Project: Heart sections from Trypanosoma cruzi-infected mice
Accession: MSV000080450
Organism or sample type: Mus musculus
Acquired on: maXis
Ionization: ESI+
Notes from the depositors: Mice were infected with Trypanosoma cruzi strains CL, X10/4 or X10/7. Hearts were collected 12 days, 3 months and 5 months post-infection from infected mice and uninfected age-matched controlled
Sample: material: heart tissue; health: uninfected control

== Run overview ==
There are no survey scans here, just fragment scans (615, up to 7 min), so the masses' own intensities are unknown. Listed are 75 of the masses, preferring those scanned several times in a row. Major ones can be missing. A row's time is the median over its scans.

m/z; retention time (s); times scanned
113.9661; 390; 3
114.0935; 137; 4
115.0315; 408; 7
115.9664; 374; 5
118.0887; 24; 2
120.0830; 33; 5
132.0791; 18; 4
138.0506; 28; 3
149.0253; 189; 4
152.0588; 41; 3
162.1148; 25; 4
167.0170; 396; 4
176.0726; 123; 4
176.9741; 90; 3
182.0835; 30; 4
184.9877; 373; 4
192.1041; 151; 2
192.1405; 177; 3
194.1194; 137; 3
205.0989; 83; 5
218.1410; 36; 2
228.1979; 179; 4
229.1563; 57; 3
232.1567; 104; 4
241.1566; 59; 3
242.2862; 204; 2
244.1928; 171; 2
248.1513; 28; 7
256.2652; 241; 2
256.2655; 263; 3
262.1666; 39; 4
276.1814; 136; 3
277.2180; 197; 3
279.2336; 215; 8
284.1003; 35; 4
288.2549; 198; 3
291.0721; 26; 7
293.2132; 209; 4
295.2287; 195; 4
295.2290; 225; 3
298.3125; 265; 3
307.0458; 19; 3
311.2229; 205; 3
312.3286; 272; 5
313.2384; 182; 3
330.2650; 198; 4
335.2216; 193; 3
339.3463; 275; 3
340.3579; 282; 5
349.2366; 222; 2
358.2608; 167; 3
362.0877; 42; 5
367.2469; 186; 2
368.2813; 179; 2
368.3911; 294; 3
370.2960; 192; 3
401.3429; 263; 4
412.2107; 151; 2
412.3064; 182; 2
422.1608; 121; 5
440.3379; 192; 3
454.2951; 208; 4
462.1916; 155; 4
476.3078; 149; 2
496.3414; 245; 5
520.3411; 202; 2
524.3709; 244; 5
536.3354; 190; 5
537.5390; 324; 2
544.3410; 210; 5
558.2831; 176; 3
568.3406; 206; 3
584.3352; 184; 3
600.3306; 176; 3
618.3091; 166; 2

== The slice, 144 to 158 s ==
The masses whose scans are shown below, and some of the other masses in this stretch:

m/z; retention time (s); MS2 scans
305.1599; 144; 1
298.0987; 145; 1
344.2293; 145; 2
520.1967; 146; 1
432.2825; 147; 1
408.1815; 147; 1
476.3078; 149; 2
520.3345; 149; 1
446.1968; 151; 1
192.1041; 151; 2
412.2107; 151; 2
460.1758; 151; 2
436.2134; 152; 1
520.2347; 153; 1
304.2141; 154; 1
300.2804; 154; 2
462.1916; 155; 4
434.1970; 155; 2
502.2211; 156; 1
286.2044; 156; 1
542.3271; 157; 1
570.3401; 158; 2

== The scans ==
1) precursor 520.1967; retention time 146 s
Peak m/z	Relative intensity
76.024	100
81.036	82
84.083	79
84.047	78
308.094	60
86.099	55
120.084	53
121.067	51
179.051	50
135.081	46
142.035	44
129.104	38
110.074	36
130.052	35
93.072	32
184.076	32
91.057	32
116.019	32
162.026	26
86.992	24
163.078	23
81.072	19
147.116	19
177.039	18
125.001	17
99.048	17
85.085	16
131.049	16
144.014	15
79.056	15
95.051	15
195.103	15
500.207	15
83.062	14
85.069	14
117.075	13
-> Small ions: 129.104 C6H13N2O+, 93.072 C7H9+, 83.062 C4H7N2+, 79.056 C6H7+.

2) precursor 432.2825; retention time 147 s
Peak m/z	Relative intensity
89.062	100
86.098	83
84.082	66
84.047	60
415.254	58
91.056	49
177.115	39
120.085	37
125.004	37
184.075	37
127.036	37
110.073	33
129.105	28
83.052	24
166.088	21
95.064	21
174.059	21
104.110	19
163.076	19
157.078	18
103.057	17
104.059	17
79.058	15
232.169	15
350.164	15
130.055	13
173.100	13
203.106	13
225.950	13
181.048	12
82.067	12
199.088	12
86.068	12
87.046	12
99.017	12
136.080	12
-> Losses from the precursor: NH3 to 415.254. Small ions: 99.017 C3H3N2O2+, 84.082 C5H10N+.

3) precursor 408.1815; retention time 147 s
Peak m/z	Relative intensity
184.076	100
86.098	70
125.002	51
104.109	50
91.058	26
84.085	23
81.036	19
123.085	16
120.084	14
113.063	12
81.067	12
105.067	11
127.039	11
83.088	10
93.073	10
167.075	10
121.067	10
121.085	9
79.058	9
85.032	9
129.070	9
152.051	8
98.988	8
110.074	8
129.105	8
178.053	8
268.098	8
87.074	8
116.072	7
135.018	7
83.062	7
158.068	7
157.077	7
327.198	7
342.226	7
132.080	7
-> Small ions: 129.070 C10H9+, 121.085 C5H13O3+, 116.072 C5H10NO2+, 104.109 C5H14NO+, 83.062 C4H7N2+.

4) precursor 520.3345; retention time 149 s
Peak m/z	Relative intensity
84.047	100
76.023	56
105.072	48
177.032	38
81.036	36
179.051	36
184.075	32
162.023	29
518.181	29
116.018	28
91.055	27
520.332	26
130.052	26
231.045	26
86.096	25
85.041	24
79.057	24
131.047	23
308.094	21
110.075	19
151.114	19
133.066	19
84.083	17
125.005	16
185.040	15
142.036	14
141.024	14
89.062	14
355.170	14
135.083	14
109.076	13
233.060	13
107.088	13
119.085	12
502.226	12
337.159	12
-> Small ions: 86.096 C5H12N+, 85.041 C3H5N2O+.

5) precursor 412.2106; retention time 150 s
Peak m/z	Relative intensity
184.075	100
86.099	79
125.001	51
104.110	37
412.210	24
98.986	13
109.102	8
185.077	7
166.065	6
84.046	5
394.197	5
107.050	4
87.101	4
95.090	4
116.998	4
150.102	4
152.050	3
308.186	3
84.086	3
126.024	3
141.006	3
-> Assigned product ions: 394.197 C17H33NO7P+, 166.065 C12H8N+, 125.001 C2H6O4P+, 109.102 C8H13+, 107.050 C7H7O+, 84.046 C4H6NO+. Tentatively the lipid LPC 9:1;O (C17H34NO8P, [M+H]+). Confidence 0.50.

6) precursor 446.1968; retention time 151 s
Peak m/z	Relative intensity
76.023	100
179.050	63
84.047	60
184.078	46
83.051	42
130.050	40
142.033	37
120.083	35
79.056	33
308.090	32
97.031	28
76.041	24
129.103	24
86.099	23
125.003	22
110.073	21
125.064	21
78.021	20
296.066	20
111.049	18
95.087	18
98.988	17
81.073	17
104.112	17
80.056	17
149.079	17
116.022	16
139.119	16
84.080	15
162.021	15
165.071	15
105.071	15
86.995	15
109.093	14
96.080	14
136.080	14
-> Likely formula C19H31N3O7S ([M+H]+, ion C19H32N3O7S+). This scan alone may not settle the call. Confidence 0.72.
Structure candidates for C19H31N3O7S [M+H]+, most likely first:
  CCCCCC(=CCC=O)OC(=O)CNC(=O)C(CS)NC(=O)CCC(N)C(=O)O, p=0.05
  CCCCC=CC(CC=O)SCC(NC(=O)CCC(N)C(=O)O)C(=O)NCC(=O)O, p=0.05
  something else, p=0.90

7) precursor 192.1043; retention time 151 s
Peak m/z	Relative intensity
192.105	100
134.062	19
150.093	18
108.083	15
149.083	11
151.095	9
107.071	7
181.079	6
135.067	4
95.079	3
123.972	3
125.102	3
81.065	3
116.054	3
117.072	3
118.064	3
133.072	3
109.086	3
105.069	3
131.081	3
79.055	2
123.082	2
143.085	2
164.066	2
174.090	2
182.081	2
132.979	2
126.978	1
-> Losses from the precursor: C2H2O to 150.093, C2H5NO2 to 117.072. Small ions: 79.055 C6H7+.

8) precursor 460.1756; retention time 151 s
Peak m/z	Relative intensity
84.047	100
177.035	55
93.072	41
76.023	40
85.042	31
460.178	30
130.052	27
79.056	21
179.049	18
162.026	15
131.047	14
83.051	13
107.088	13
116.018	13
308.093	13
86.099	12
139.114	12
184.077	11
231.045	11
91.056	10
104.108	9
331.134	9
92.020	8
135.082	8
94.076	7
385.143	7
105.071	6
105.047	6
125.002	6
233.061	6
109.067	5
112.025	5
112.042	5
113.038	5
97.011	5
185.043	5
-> Small ions: 104.108 C5H14NO+.

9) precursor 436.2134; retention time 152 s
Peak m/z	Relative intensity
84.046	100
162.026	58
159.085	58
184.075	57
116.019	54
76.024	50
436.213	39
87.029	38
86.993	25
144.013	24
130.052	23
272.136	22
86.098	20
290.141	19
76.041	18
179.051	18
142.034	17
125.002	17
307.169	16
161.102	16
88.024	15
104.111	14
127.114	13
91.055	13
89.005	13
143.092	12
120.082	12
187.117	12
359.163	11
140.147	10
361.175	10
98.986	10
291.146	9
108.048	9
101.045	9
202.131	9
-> Losses from the precursor: C5H7NO3 to 307.169. Small ions: 91.055 C7H7+, 86.098 C5H12N+, 76.041 C2H6NO2+.

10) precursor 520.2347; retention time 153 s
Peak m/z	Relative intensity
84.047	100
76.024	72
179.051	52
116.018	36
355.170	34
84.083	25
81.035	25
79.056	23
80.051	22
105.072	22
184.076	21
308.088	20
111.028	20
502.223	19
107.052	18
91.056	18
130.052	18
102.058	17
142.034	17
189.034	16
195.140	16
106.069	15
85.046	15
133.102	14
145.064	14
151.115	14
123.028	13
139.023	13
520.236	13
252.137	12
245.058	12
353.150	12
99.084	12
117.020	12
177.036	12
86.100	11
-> Tentative composition C22H38N3O9S+. Another ion of the same compound would help confirm this. Confidence 0.84.

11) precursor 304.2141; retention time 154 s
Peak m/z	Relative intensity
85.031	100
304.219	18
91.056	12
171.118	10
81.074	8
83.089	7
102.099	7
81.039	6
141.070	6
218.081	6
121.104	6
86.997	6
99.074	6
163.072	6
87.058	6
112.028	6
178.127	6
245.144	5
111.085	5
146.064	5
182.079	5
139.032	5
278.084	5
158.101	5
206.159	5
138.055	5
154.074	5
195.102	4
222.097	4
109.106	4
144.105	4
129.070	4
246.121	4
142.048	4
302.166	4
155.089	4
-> The ion is C15H30NO5+. This scan alone may not settle the call. Much of the strong signal is not assigned to this ion.

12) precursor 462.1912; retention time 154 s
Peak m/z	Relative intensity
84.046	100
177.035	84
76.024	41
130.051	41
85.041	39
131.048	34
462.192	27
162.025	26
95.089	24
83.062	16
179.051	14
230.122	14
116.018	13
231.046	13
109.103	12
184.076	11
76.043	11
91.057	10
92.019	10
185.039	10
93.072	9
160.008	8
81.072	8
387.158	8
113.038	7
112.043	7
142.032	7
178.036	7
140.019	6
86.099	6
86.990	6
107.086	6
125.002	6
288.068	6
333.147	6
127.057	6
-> Likely formula C19H31N3O8S ([M+H]+, ion C19H32N3O8S+). Confidence 0.83.
Structure candidates for C19H31N3O8S [M+H]+, most likely first:
  CCCCCC1OC(=O)CC1SCC(NC(=O)CCC(N)C(=O)O)C(=O)NCC(=O)O (in silico), p=0.08
  CCCCC=CC(CC(=O)O)SCC(NC(=O)CCC(N)C(=O)O)C(=O)NCC(=O)O (in silico), p=0.03
  something else, p=0.89

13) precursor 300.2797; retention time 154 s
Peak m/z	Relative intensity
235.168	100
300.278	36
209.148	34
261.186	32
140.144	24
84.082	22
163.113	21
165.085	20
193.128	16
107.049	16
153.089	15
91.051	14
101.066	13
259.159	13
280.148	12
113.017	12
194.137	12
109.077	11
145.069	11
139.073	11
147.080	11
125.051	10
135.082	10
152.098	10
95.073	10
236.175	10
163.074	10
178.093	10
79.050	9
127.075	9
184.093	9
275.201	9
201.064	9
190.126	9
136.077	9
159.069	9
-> Small ions: 84.082 C5H10N+.

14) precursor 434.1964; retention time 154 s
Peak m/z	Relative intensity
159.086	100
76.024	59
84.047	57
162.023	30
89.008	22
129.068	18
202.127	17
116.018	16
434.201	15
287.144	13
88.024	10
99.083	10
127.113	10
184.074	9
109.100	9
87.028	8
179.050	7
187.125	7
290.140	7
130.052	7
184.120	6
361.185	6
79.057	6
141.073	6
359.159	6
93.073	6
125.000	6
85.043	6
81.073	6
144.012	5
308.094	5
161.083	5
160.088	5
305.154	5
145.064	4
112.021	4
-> Assigned ions: 202.127 C10H20NOS+, 162.023 C5H8NO3S+. Likely formula C18H31N3O7S ([M+H]+, ion C18H32N3O7S+).

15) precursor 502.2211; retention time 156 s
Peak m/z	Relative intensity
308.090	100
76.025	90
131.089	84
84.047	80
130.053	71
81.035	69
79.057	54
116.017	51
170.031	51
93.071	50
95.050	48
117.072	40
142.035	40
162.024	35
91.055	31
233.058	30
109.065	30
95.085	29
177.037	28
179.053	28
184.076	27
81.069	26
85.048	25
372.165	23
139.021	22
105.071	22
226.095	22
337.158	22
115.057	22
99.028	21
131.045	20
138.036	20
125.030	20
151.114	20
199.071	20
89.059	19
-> Assigned ions: 170.031 C3H8NO7+, 131.089 C7H15S+, 116.017 C4H6NOS+. Likely formula C22H35N3O8S ([M+H]+, ion C22H36N3O8S+). Confidence 0.79. Class: Carboxylic acids and derivatives.
Structure candidates for C22H35N3O8S [M+H]+, most likely first:
  CCCCCC=CC=CC(CC(=O)O)SCC(NC(=O)CCC(N)C(=O)O)C(=O)NCC(=O)O (in silico), p=0.11
  something else, p=0.89

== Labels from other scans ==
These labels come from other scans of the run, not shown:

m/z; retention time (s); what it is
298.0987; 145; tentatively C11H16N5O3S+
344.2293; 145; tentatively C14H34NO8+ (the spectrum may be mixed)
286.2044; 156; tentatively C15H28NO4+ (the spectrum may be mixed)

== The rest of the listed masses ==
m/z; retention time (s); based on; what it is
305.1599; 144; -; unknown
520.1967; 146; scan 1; unknown
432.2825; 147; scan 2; unknown
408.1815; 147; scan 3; unknown
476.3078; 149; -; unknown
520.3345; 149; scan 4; unknown
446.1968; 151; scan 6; probably C19H31N3O7S [M+H]+
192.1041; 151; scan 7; unknown
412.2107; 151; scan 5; tentatively LPC 9:1;O, C17H34NO8P [M+H]+
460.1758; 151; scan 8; unknown
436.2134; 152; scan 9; unknown
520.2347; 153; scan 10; tentatively C22H38N3O9S+
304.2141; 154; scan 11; probably C15H30NO5+ (the spectrum may be mixed)
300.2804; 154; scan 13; unknown
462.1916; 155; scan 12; probably C19H31N3O8S [M+H]+
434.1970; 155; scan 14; probably C18H31N3O7S [M+H]+
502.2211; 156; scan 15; probably C22H35N3O8S [M+H]+
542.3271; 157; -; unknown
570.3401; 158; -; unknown